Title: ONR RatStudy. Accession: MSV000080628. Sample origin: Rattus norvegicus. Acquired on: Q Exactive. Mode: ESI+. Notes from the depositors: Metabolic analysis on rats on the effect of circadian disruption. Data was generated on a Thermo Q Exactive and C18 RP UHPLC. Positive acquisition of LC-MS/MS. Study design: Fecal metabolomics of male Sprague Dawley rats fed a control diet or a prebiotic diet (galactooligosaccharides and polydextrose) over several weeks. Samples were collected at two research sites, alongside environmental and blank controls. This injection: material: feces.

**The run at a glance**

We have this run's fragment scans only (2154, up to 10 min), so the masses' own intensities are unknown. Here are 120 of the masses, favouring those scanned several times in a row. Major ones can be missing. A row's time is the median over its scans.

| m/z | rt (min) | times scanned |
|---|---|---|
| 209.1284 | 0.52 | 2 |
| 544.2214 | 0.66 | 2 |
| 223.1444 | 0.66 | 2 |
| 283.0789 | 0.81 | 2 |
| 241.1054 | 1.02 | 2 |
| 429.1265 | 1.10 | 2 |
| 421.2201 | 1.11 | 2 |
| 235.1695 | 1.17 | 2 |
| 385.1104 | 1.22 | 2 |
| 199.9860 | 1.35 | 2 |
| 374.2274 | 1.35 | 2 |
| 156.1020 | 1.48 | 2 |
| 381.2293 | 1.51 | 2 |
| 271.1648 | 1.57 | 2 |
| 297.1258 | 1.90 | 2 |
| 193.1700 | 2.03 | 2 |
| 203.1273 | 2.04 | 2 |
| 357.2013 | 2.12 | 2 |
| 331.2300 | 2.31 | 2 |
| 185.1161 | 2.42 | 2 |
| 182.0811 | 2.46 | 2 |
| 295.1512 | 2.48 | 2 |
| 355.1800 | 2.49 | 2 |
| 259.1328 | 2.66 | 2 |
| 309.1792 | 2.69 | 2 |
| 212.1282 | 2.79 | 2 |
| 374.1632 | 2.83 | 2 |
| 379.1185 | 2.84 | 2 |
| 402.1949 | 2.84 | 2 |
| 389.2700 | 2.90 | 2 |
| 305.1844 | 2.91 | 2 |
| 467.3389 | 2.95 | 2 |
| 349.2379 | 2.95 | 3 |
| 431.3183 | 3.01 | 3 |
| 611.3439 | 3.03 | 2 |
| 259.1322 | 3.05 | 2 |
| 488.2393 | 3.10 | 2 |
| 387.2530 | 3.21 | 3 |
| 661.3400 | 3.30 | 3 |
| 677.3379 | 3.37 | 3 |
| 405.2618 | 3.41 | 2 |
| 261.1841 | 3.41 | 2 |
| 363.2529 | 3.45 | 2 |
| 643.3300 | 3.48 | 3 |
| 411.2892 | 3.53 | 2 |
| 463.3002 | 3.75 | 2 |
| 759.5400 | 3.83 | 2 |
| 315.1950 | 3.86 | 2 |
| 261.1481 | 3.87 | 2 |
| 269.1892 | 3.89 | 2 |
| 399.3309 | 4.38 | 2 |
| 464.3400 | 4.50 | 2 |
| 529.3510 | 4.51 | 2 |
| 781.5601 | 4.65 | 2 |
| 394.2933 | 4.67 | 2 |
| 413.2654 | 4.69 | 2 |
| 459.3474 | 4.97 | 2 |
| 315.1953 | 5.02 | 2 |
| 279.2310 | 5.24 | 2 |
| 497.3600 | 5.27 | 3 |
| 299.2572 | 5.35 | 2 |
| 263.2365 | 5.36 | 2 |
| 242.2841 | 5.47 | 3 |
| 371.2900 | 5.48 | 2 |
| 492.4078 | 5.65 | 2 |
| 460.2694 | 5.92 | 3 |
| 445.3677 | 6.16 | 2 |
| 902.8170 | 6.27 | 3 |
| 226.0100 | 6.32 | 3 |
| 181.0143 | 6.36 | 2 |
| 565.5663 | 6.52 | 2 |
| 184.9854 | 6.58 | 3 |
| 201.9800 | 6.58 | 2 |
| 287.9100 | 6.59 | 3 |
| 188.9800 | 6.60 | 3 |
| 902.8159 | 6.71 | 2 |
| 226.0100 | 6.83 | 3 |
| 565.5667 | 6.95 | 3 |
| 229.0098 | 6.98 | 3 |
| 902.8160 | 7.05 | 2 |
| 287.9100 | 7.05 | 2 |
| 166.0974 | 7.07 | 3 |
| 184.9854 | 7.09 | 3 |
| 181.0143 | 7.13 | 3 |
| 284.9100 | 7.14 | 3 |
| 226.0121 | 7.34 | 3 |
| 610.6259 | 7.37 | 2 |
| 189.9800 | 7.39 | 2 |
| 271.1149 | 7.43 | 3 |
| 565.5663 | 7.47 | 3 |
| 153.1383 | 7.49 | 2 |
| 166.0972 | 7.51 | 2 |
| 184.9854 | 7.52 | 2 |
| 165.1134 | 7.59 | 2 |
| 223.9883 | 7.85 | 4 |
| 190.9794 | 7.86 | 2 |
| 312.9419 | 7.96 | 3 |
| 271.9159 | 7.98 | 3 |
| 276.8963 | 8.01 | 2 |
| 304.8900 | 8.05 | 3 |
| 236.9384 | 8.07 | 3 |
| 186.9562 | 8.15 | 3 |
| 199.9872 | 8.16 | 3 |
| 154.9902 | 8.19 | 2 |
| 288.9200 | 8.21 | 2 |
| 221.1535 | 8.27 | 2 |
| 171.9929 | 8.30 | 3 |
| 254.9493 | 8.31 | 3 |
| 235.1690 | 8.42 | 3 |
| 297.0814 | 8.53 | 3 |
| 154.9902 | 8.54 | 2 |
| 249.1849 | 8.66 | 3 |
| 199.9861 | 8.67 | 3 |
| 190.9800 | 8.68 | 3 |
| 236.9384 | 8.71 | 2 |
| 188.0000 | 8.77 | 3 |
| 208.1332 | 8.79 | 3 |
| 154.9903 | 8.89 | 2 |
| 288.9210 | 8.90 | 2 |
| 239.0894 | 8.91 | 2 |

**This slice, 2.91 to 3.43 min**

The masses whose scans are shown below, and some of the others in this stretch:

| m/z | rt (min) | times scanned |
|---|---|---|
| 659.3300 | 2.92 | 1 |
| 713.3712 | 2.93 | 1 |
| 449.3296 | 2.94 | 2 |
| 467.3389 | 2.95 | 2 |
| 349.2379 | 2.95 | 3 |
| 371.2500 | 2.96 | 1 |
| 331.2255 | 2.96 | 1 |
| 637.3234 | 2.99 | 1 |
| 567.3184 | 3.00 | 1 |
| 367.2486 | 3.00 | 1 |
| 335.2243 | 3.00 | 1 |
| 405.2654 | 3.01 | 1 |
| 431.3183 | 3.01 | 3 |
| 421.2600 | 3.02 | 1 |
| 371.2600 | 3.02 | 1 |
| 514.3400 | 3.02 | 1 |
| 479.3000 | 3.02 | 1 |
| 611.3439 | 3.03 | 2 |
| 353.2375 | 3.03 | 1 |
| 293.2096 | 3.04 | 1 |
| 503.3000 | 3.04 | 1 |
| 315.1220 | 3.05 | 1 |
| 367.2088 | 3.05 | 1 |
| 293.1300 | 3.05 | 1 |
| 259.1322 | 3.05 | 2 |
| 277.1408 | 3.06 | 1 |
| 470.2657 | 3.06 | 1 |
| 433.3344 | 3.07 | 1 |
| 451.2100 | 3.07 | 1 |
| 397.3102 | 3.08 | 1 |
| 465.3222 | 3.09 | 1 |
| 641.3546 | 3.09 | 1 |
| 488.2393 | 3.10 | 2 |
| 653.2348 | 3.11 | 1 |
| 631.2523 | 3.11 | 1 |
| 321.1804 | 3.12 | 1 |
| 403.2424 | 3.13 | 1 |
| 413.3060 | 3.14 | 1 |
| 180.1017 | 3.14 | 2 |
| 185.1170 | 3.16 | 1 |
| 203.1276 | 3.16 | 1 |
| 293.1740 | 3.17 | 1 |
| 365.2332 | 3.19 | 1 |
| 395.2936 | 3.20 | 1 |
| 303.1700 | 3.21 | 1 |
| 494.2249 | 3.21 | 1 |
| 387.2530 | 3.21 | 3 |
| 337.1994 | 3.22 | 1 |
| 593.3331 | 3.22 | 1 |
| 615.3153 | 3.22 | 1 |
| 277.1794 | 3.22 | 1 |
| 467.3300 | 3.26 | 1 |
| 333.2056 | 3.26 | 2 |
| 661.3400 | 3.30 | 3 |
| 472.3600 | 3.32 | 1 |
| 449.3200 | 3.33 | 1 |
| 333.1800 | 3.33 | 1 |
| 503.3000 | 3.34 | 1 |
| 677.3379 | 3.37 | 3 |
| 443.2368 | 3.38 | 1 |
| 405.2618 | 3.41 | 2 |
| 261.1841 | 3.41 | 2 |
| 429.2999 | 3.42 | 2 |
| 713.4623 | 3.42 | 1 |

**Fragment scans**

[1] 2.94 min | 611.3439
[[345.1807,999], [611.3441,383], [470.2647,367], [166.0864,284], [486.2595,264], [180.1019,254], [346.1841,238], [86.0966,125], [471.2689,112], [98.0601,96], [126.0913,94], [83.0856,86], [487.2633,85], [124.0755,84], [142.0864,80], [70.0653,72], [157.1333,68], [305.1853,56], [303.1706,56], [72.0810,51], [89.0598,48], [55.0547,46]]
Ion C33H47N4O7+, likely [M+H]+ of C33H46N4O7; structure open. Confidence 0.85.
Chance of each structure for C33H46N4O7 [M+H]+: 9% CCC1C(C=C2NC(Cc3[nH]c(CC4NC(=O)C(C(C)O)=C4C)c(C)c3CCC(=O)O)=C(CCC(=O)O)C2C)NC(=O)C1C | 7% CCC1C(CC2=NC(Cc3[nH]c(CC4NC(=O)C(CCO)=C4C)c(C)c3CCC(=O)O)C(CCC(=O)O)=C2C)NC(=O)C1C (in silico) | 4% CCC1=C(C)C(Cc2[nH]c(Cc3[nH]c(CC4NC(=O)C(C)C4CCO)c(C)c3CCC(=O)O)c(CCC(=O)O)c2C)NC1=O (in silico) | 80% none of these
Fragment ions: m/z 611.3441 C33H47N4O7+ (precursor) | m/z 486.2595 C26H36N3O6+ | m/z 470.2647 C26H36N3O5+ | m/z 345.1807 C19H25N2O4+ | m/z 305.1853 C17H25N2O3+ | m/z 303.1706 C17H23N2O3+ | m/z 180.1019 C10H14NO2+ | m/z 166.0864 C9H12NO2+ | m/z 157.1333 C8H17N2O+ | m/z 142.0864 C7H12NO2+ | m/z 126.0913 C7H12NO+ | m/z 124.0755 C7H10NO+ | m/z 98.0601 C5H8NO+ | m/z 86.0966 C5H12N+ | m/z 83.0856 C6H11+ | m/z 72.0810 C4H10N+ | m/z 70.0653 C4H8N+ | m/z 55.0547 C4H7+

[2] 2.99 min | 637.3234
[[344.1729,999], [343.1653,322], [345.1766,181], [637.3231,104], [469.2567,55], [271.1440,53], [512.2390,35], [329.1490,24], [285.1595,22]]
Ion C34H45N4O8+, likely [2M+H]+ of C17H22N2O4; structure open. Another ion of the same compound would help confirm this. Confidence 0.83.
Fragment ions: m/z 637.3231 C34H45N4O8+ (precursor) | m/z 344.1729 C19H24N2O4+• | m/z 343.1653 C19H23N2O4+ | m/z 271.1440 C16H19N2O2+

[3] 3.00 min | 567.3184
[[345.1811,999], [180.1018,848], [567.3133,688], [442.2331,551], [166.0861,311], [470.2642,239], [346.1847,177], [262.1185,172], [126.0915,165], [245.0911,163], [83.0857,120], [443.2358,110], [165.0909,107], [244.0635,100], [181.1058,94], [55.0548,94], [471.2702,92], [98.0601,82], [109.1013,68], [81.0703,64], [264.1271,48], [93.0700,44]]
Small ions: 126.0915 C7H12NO+, 109.1013 C8H13+, 83.0857 C6H11+, 81.0703 C6H9+, 55.0548 C4H7+.

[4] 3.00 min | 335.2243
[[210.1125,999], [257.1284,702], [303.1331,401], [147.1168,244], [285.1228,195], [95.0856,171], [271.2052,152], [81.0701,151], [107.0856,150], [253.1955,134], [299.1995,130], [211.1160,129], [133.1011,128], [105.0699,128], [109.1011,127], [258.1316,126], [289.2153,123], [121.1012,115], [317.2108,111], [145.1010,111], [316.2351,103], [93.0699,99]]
Tentative composition C20H31O4+. Some main peaks are unassigned, so the spectrum may be mixed.

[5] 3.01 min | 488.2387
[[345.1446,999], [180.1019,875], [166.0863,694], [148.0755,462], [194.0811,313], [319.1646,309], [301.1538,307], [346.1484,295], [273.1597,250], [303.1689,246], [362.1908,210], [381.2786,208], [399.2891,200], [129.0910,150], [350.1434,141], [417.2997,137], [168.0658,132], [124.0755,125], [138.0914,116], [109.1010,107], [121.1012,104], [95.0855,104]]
Ion C25H34N3O7+, likely [M+H]+ of C25H33N3O7; structure open. A better scan would help confirm this. Confidence 0.71.
Fragment ions: m/z 362.1908 C15H28N3O7+ | m/z 345.1446 C18H21N2O5+ | m/z 319.1646 C17H23N2O4+ | m/z 303.1689 C17H23N2O3+ | m/z 301.1538 C17H21N2O3+ | m/z 273.1597 C16H21N2O2+ | m/z 194.0811 C10H12NO3+ | m/z 180.1019 C10H14NO2+ | m/z 168.0658 C8H10NO3+ | m/z 166.0863 C9H12NO2+ | m/z 148.0755 C9H10NO+ | m/z 138.0914 C8H12NO+ | m/z 129.0910 C7H13O2+ | m/z 124.0755 C7H10NO+ | m/z 109.1010 C8H13+ | m/z 95.0855 C7H11+

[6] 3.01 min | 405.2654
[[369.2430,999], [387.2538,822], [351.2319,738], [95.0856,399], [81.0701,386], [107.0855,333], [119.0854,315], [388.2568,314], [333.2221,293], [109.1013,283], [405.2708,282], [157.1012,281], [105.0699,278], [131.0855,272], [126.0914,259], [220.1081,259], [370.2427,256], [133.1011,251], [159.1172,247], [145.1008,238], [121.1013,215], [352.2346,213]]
Neutral losses: H2O to 387.2538, 2 H2O to 369.2430. Small ions: 159.1172 C12H15+, 157.1012 C12H13+, 145.1008 C11H13+, 131.0855 C10H11+, 119.0854 C9H11+, 109.1013 C8H13+, 107.0855 C8H11+, 105.0699 C8H9+, 95.0856 C7H11+, 81.0701 C6H9+.

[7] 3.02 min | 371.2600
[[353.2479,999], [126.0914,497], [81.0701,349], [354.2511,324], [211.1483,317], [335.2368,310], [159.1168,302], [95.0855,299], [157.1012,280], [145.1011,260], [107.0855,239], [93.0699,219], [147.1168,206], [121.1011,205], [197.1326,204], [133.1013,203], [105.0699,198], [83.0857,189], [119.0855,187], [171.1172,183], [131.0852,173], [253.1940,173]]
Tentative composition C24H35O3+. Confidence 0.85.
Fragment ions: m/z 353.2479 C24H33O2+ (loss of H2O) | m/z 335.2368 C24H31O+ (loss of 2 H2O) | m/z 253.1940 C19H25+ | m/z 211.1483 C16H19+ | m/z 197.1326 C15H17+ | m/z 171.1172 C13H15+ | m/z 159.1168 C12H15+ | m/z 157.1012 C12H13+ | m/z 147.1168 C11H15+ | m/z 145.1011 C11H13+ | m/z 131.0852 C10H11+ | m/z 119.0855 C9H11+ | m/z 107.0855 C8H11+ | m/z 105.0699 C8H9+ | m/z 95.0855 C7H11+ | m/z 93.0699 C7H9+ | m/z 83.0857 C6H11+ | m/z 81.0701 C6H9+

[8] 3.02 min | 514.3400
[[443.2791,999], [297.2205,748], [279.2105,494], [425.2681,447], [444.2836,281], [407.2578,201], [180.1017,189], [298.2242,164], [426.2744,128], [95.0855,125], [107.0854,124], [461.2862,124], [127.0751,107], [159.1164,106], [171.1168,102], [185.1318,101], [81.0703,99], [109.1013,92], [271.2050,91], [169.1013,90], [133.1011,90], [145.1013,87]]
Ion C27H48NO8+, likely [M+NH4]+ of C27H44O8; structure open. Confidence 0.77.
Fragment ions: m/z 443.2791 C27H39O5+ | m/z 425.2681 C27H37O4+ | m/z 279.2105 C21H27+ | m/z 271.2050 C19H27O+ | m/z 185.1318 C14H17+ | m/z 180.1017 C10H14NO2+ | m/z 171.1168 C13H15+ | m/z 169.1013 C13H13+ | m/z 159.1164 C12H15+ | m/z 145.1013 C11H13+ | m/z 127.0751 C7H11O2+ | m/z 109.1013 C8H13+ | m/z 107.0854 C8H11+ | m/z 95.0855 C7H11+ | m/z 81.0703 C6H9+

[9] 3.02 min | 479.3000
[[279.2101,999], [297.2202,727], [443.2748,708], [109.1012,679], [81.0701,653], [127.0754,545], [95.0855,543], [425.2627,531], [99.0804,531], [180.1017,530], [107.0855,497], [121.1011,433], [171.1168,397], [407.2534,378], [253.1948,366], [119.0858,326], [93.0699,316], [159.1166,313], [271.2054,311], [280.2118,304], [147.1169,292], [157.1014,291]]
Comes out with scan 8, and the two masses fit one molecule, C27H44O8, as [M+NH4]+ there and [M+H-H2O]+ here. That would make the ion C27H43O7+.
Fragment ions: m/z 297.2202 C21H29O+ | m/z 271.2054 C19H27O+ | m/z 253.1948 C19H25+ | m/z 171.1168 C13H15+ | m/z 159.1166 C12H15+ | m/z 157.1014 C12H13+ | m/z 147.1169 C11H15+ | m/z 127.0754 C7H11O2+ | m/z 119.0858 C9H11+ | m/z 109.1012 C8H13+ | m/z 107.0855 C8H11+ | m/z 99.0804 C6H11O+ | m/z 95.0855 C7H11+ | m/z 93.0699 C7H9+ | m/z 81.0701 C6H9+

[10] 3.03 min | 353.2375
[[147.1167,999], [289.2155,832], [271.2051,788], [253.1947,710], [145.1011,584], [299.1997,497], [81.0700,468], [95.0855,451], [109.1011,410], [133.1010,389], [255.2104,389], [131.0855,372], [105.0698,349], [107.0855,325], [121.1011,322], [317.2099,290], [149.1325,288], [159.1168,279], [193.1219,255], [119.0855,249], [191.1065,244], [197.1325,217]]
Small ions: 159.1168 C12H15+, 149.1325 C11H17+, 147.1167 C11H15+, 145.1011 C11H13+, 131.0855 C10H11+, 119.0855 C9H11+, 109.1011 C8H13+, 107.0855 C8H11+, 105.0698 C8H9+, 95.0855 C7H11+, 81.0700 C6H9+.

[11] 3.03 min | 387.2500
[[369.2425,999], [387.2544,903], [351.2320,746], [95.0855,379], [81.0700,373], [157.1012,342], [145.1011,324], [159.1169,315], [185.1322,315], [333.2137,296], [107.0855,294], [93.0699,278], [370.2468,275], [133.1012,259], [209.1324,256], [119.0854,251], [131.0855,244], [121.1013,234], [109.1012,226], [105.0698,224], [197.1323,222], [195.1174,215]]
Small ions: 159.1169 C12H15+, 157.1012 C12H13+, 145.1011 C11H13+, 131.0855 C10H11+, 119.0854 C9H11+, 109.1012 C8H13+, 107.0855 C8H11+, 105.0698 C8H9+, 95.0855 C7H11+, 93.0699 C7H9+, 81.0700 C6H9+.

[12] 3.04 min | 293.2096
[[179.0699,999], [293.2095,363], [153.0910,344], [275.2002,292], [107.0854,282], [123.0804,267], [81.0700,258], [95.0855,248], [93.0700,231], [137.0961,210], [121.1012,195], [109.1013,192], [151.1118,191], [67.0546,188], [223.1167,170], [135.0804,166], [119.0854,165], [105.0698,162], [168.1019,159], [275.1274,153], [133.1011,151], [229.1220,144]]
Tentative composition C18H29O3+. Confidence 0.71.
Fragment ions: m/z 293.2095 C18H29O3+ (precursor) | m/z 275.2002 C18H27O2+ (loss of H2O) | m/z 179.0699 C10H11O3+ | m/z 153.0910 C9H13O2+ | m/z 151.1118 C10H15O+ | m/z 137.0961 C9H13O+ | m/z 135.0804 C9H11O+ | m/z 123.0804 C8H11O+ | m/z 119.0854 C9H11+ | m/z 109.1013 C8H13+ | m/z 107.0854 C8H11+ | m/z 105.0698 C8H9+ | m/z 95.0855 C7H11+ | m/z 93.0700 C7H9+ | m/z 81.0700 C6H9+ | m/z 67.0546 C5H7+

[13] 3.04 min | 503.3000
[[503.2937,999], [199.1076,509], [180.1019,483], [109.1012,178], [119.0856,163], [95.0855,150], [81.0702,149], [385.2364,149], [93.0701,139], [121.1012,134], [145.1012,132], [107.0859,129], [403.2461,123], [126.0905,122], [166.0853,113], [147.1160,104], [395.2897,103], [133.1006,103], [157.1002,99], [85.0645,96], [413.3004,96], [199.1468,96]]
Small ions: 147.1160 C11H15+, 145.1012 C11H13+, 119.0856 C9H11+, 109.1012 C8H13+, 107.0859 C8H11+, 95.0855 C7H11+, 93.0701 C7H9+, 81.0702 C6H9+.

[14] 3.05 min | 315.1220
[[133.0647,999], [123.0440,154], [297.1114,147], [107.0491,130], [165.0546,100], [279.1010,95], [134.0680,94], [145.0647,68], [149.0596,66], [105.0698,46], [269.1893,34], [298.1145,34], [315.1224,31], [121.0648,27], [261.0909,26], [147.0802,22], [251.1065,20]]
Ion C18H19O5+, likely [M+H]+ of C18H18O5; structure open. Confidence 0.97. Class: Furanoid lignans.
Chance of each structure for C18H18O5 [M+H]+: 26% 5-Hydroxyenterolactone, O=C1OCC(Cc2cccc(O)c2)C1Cc1cc(O)cc(O)c1 | 10% 4'-Hydroxyenterolactone, O=C1OCC(Cc2ccc(O)c(O)c2)C1Cc1cccc(O)c1 | 8% 4-Hydroxyenterolactone, O=C1OCC(Cc2cccc(O)c2)C1Cc1ccc(O)c(O)c1 | 4% 6'-Hydroxyenterolactone, O=C1OCC(Cc2cc(O)ccc2O)C1Cc1cccc(O)c1 | 4% 6-Hydroxyenterolactone, O=C1OCC(Cc2cccc(O)c2)C1Cc1cc(O)ccc1O | 48% none of these
Fragment ions: m/z 315.1224 C18H19O5+ (precursor) | m/z 297.1114 C18H17O4+ (loss of H2O) | m/z 279.1010 C18H15O3+ (loss of 2 H2O) | m/z 165.0546 C9H9O3+ | m/z 149.0596 C9H9O2+ | m/z 145.0647 C10H9O+ | m/z 133.0647 C9H9O+ | m/z 123.0440 C7H7O2+ | m/z 107.0491 C7H7O+ | m/z 105.0698 C8H9+

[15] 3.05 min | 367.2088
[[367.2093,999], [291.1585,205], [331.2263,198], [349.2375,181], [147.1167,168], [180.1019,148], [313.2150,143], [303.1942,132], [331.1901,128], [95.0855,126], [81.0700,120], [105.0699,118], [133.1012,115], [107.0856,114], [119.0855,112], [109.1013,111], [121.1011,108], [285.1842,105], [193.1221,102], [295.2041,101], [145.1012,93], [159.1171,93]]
Tentative composition C20H31O6+. A better scan would help confirm this. Confidence 0.71.
Fragment ions: m/z 367.2093 C20H31O6+ (precursor) | m/z 331.1901 C20H27O4+ (loss of 2 H2O) | m/z 303.1942 C19H27O3+ (loss of CH2O2 + H2O) | m/z 291.1585 C17H23O4+ (loss of C3H8O2) | m/z 285.1842 C19H25O2+ | m/z 193.1221 C12H17O2+ | m/z 159.1171 C12H15+ | m/z 147.1167 C11H15+ | m/z 145.1012 C11H13+ | m/z 119.0855 C9H11+ | m/z 109.1013 C8H13+ | m/z 107.0856 C8H11+ | m/z 105.0699 C8H9+ | m/z 95.0855 C7H11+ | m/z 81.0700 C6H9+

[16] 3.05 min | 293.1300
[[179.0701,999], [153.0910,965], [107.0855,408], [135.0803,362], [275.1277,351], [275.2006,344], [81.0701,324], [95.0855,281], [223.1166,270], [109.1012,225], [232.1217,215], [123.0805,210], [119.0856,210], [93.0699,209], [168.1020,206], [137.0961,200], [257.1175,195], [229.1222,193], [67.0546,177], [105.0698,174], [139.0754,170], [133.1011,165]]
Small ions: 119.0856 C9H11+, 109.1012 C8H13+, 107.0855 C8H11+, 105.0698 C8H9+, 95.0855 C7H11+, 93.0699 C7H9+, 81.0701 C6H9+, 67.0546 C5H7+.

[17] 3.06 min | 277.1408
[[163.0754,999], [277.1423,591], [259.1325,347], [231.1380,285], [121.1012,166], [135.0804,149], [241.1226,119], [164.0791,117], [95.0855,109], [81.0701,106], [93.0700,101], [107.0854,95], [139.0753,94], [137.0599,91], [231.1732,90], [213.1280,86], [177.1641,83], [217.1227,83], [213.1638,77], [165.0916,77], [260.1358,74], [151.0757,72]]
Tentative composition C14H22NaO4+. Another ion of the same compound would help confirm this. Confidence 0.60.
Fragment ions: m/z 277.1423 C14H22NaO4+ (precursor) | m/z 217.1227 C14H17O2+ | m/z 165.0916 C10H13O2+ | m/z 163.0754 C10H11O2+ | m/z 151.0757 C9H11O2+ | m/z 139.0753 C8H11O2+ | m/z 137.0599 C8H9O2+ | m/z 135.0804 C9H11O+ | m/z 107.0854 C8H11+ | m/z 95.0855 C7H11+ | m/z 93.0700 C7H9+ | m/z 81.0701 C6H9+

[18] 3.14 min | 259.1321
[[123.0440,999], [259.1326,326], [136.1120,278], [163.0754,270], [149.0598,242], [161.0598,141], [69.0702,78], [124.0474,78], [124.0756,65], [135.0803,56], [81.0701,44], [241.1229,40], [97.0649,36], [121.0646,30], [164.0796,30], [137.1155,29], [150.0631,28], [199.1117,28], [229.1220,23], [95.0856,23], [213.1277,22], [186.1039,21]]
Composition C16H19O3+; not identified further. Confidence 0.99.
Fragment ions: m/z 259.1326 C16H19O3+ (precursor) | m/z 163.0754 C10H11O2+ (loss of C6H8O) | m/z 161.0598 C10H9O2+ (loss of C6H10O) | m/z 149.0598 C9H9O2+ | m/z 135.0803 C9H11O+ | m/z 123.0440 C7H7O2+ | m/z 81.0701 C6H9+ | m/z 69.0702 C5H9+

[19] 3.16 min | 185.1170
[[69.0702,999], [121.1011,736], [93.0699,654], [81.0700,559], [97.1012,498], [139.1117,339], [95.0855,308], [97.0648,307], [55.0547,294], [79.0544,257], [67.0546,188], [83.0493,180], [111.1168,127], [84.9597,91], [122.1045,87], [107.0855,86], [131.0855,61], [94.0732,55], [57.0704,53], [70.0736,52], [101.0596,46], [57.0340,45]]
Ion C10H17O3+, likely [M+H]+ of C10H16O3; structure open. Confidence 0.80.
Chance of each structure: 18% Sebacic acid, O=C(O)CCCCCCCCC(=O)O as [M+H-H2O]+ | 3% oxacycloundecane-2,11-dione, O=C1CCCCCCCCC(=O)O1 as [M+H]+ | 79% none of these
Fragment ions: m/z 139.1117 C9H15O+ (loss of CH2O2) | m/z 131.0855 C10H11+ (loss of 3 H2O) | m/z 111.1168 C8H15+ (loss of C2H2O3) | m/z 107.0855 C8H11+ (loss of C2H6O3) | m/z 101.0596 C5H9O2+ (loss of C5H8O) | m/z 97.1012 C7H13+ (loss of C3H4O3) | m/z 97.0648 C6H9O+ (loss of C4H8O2) | m/z 95.0855 C7H11+ (loss of C3H6O3) | m/z 93.0699 C7H9+ (loss of C3H8O3) | m/z 83.0493 C5H7O+ | m/z 81.0700 C6H9+ | m/z 79.0544 C6H7+ | m/z 69.0702 C5H9+ | m/z 67.0546 C5H7+ | m/z 57.0704 C4H9+ | m/z 57.0340 C3H5O+ | m/z 55.0547 C4H7+

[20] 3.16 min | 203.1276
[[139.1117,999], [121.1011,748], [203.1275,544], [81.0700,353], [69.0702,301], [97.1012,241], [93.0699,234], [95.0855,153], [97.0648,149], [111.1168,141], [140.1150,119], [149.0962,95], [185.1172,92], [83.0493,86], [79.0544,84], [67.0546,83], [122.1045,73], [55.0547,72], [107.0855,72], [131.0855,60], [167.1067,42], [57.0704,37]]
Level 2: Sebacic acid | C10H18O4 | [M+H]+ | O=C(O)CCCCCCCCC(=O)O Shorthand FA 10:1;O2.
Fragment ions: m/z 203.1275 C10H19O4+ (precursor) | m/z 149.0962 C10H13O+ (loss of 3 H2O) | m/z 139.1117 C9H15O+ (loss of CH2O2 + H2O) | m/z 131.0855 C10H11+ | m/z 111.1168 C8H15+ (loss of C2H4O4) | m/z 107.0855 C8H11+ | m/z 97.1012 C7H13+ | m/z 97.0648 C6H9O+ | m/z 95.0855 C7H11+ | m/z 93.0699 C7H9+ | m/z 83.0493 C5H7O+ | m/z 81.0700 C6H9+ | m/z 79.0544 C6H7+ | m/z 69.0702 C5H9+ | m/z 67.0546 C5H7+ | m/z 55.0547 C4H7+

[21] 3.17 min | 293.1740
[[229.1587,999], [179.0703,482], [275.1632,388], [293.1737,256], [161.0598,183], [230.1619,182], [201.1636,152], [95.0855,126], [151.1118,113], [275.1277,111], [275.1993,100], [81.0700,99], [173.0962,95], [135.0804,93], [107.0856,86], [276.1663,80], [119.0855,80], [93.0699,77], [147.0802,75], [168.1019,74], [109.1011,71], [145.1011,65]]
Tentative composition C17H25O4+. Confidence 0.80.
Fragment ions: m/z 293.1737 C17H25O4+ (precursor) | m/z 275.1632 C17H23O3+ (loss of H2O) | m/z 229.1587 C16H21O+ (loss of CH2O2 + H2O) | m/z 201.1636 C15H21+ (loss of C2H4O4) | m/z 179.0703 C10H11O3+ | m/z 173.0962 C12H13O+ | m/z 161.0598 C10H9O2+ | m/z 151.1118 C10H15O+ | m/z 147.0802 C10H11O+ | m/z 145.1011 C11H13+ | m/z 135.0804 C9H11O+ | m/z 119.0855 C9H11+ | m/z 109.1011 C8H13+ | m/z 107.0856 C8H11+ | m/z 95.0855 C7H11+ | m/z 93.0699 C7H9+ | m/z 81.0700 C6H9+

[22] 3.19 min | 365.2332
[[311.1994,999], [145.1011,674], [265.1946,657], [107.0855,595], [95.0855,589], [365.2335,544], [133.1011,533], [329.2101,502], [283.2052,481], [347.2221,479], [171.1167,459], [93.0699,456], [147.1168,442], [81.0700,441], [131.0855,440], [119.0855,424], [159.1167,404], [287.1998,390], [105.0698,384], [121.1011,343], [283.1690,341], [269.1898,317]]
Ion C21H33O5+, likely [M+H]+ of C21H32O5; structure open. Confidence 0.73.
Chance of each structure for C21H32O5 [M+H]+: 10% Tetrahydrocortisone, CC12CCC(O)CC1CCC1C2C(=O)CC2(C)C1CCC2(O)C(=O)CO | 10% 3a,11b,21-Trihydroxy-20-oxo-5b-pregnan-18-al, CC12CCC(O)CC1CCC1C2C(O)CC2(C=O)C(C(=O)CO)CCC12 | 4% Tetrahydroaldosterone, CC12CCC(O)CC1CCC1C2C2CC3(C(O)O2)C(C(=O)CO)CCC13 | 76% none of these
Fragment ions: m/z 365.2335 C21H33O5+ (precursor) | m/z 347.2221 C21H31O4+ (loss of H2O) | m/z 329.2101 C21H29O3+ (loss of 2 H2O) | m/z 311.1994 C21H27O2+ (loss of 3 H2O) | m/z 287.1998 C19H27O2+ (loss of C2H6O3) | m/z 283.2052 C20H27O+ | m/z 283.1690 C19H23O2+ | m/z 269.1898 C19H25O+ | m/z 265.1946 C20H25+ | m/z 171.1167 C13H15+ | m/z 159.1167 C12H15+ | m/z 147.1168 C11H15+ | m/z 145.1011 C11H13+ | m/z 131.0855 C10H11+ | m/z 119.0855 C9H11+ | m/z 107.0855 C8H11+ | m/z 105.0698 C8H9+ | m/z 95.0855 C7H11+ | m/z 93.0699 C7H9+ | m/z 81.0700 C6H9+

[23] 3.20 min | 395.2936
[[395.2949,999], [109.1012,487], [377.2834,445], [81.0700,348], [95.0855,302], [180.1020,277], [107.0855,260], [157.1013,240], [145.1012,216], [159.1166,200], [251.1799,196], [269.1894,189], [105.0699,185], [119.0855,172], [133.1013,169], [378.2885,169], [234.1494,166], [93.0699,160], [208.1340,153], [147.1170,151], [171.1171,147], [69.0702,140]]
Tentative composition C27H39O2+. Confidence 0.84.
Fragment ions: m/z 395.2949 C27H39O2+ (precursor) | m/z 377.2834 C27H37O+ (loss of H2O) | m/z 269.1894 C19H25O+ | m/z 251.1799 C19H23+ | m/z 171.1171 C13H15+ | m/z 159.1166 C12H15+ | m/z 157.1013 C12H13+ | m/z 147.1170 C11H15+ | m/z 145.1012 C11H13+ | m/z 119.0855 C9H11+ | m/z 109.1012 C8H13+ | m/z 107.0855 C8H11+ | m/z 105.0699 C8H9+ | m/z 95.0855 C7H11+ | m/z 93.0699 C7H9+ | m/z 81.0700 C6H9+ | m/z 69.0702 C5H9+

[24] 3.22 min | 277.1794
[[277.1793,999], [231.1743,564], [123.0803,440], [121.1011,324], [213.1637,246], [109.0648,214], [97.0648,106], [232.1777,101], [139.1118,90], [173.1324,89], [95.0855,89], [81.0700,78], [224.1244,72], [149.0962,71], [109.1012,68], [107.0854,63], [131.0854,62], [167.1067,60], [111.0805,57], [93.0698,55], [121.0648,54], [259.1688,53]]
Composition C17H25O3+; not identified further. Confidence 1.00.
Fragment ions: m/z 277.1793 C17H25O3+ (precursor) | m/z 259.1688 C17H23O2+ (loss of H2O) | m/z 231.1743 C16H23O+ (loss of CH2O2) | m/z 213.1637 C16H21+ (loss of CH2O2 + H2O) | m/z 173.1324 C13H17+ | m/z 167.1067 C10H15O2+ | m/z 149.0962 C10H13O+ | m/z 139.1118 C9H15O+ | m/z 131.0854 C10H11+ | m/z 123.0803 C8H11O+ | m/z 121.0648 C8H9O+ | m/z 111.0805 C7H11O+ | m/z 109.1012 C8H13+ | m/z 109.0648 C7H9O+ | m/z 107.0854 C8H11+ | m/z 97.0648 C6H9O+ | m/z 95.0855 C7H11+ | m/z 93.0698 C7H9+ | m/z 81.0700 C6H9+

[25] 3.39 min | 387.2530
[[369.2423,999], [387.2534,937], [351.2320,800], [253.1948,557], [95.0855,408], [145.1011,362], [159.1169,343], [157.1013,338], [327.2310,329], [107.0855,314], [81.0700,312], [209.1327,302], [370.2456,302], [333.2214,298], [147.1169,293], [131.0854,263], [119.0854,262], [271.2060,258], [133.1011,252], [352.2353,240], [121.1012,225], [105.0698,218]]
Composition C24H35O4+; not identified further. Confidence 1.00.
Fragment ions: m/z 387.2534 C24H35O4+ (precursor) | m/z 369.2423 C24H33O3+ (loss of H2O) | m/z 351.2320 C24H31O2+ (loss of 2 H2O) | m/z 333.2214 C24H29O+ (loss of 3 H2O) | m/z 327.2310 C22H31O2+ (loss of C2H4O2) | m/z 271.2060 C19H27O+ | m/z 253.1948 C19H25+ | m/z 209.1327 C16H17+ | m/z 159.1169 C12H15+ | m/z 157.1013 C12H13+ | m/z 147.1169 C11H15+ | m/z 145.1011 C11H13+ | m/z 131.0854 C10H11+ | m/z 119.0854 C9H11+ | m/z 107.0855 C8H11+ | m/z 105.0698 C8H9+ | m/z 95.0855 C7H11+ | m/z 81.0700 C6H9+

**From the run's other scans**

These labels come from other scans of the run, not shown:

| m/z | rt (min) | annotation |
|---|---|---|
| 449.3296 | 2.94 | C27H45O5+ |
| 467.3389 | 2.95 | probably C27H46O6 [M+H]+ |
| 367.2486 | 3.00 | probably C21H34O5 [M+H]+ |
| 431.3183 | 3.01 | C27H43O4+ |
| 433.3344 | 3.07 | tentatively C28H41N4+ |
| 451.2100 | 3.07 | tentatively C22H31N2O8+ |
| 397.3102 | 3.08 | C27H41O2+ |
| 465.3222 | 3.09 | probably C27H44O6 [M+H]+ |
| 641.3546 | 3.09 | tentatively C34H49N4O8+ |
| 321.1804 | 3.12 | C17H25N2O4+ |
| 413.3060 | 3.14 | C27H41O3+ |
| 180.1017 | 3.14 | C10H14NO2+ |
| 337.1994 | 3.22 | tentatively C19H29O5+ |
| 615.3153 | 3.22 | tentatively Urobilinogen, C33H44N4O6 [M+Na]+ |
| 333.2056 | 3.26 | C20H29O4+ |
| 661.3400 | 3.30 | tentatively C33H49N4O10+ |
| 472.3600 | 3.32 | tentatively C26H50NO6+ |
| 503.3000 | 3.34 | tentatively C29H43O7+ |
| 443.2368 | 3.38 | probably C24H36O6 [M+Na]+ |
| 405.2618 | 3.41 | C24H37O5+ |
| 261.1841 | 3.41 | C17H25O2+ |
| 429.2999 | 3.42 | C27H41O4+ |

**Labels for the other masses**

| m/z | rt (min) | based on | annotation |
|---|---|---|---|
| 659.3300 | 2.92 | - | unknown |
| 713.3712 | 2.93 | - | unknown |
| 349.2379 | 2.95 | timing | probably [M+H-H2O]+ of the molecule that gives 367.2486 (C21H34O5) |
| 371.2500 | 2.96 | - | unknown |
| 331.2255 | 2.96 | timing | probably [M+H-2H2O]+ of the molecule that gives 367.2486 (C21H34O5) |
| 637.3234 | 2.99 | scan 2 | probably C17H22N2O4 [2M+H]+ |
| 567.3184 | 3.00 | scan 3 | unknown |
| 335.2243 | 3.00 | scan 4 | tentatively C20H31O4+ (the spectrum may be mixed) |
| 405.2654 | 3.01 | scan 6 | unknown |
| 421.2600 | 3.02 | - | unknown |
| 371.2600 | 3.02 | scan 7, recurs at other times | tentatively C24H35O3+ (perhaps background, or a peak's tail) |
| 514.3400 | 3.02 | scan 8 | probably C27H44O8 [M+NH4]+ |
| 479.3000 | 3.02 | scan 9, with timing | probably [M+H-H2O]+ of the molecule that gives 514.3400 (C27H44O8) |
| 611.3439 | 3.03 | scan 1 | probably C33H46N4O7 [M+H]+ |
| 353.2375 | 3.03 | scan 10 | unknown |
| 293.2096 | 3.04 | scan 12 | tentatively C18H29O3+ |
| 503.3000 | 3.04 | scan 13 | unknown |
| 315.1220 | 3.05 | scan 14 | probably C18H18O5 [M+H]+ |
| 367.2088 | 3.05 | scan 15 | tentatively C20H31O6+ |
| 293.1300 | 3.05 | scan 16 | unknown |
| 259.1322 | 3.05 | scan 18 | C16H19O3+ |
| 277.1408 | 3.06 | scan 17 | tentatively C14H22NaO4+ |
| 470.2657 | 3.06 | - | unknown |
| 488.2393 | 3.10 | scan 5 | probably C25H33N3O7 [M+H]+ |
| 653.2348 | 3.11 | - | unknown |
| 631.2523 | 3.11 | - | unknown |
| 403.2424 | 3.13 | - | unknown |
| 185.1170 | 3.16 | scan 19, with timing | probably [M+H-H2O]+ of the molecule that gives 203.1276 (putatively Sebacic acid) |
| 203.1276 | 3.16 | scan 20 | putatively Sebacic acid, C10H18O4 [M+H]+ |
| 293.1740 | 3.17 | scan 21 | tentatively C17H25O4+ |
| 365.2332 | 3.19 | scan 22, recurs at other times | probably C21H32O5 [M+H]+ (perhaps background, or a peak's tail) |
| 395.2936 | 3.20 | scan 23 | tentatively C27H39O2+ |
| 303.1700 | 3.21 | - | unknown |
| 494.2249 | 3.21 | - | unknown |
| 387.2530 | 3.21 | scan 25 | C24H35O4+ |
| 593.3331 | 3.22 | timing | probably [M+H]+ of the molecule that gives 615.3153 (tentatively Urobilinogen) |
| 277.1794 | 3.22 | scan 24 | C17H25O3+ |
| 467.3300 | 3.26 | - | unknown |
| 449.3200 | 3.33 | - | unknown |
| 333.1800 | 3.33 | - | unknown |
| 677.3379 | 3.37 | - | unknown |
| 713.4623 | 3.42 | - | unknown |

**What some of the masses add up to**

- At 3.00 min, 3 masses probably come from one molecule, C21H34O5: 367.2486 [M+H]+, 349.2379 [M+H-H2O]+ and 331.2255 [M+H-2H2O]+.
- At 3.02 min, 2 masses probably come from one molecule, C27H44O8: 514.3400 [M+NH4]+ and 479.3000 [M+H-H2O]+.
- At 3.16 min, 2 masses probably come from one molecule, putatively Sebacic acid (C10H18O4): 203.1276 [M+H]+ and 185.1170 [M+H-H2O]+.
- At 3.22 min, 2 masses probably come from one molecule, tentatively Urobilinogen (C33H44N4O6): 615.3153 [M+Na]+ and 593.3331 [M+H]+.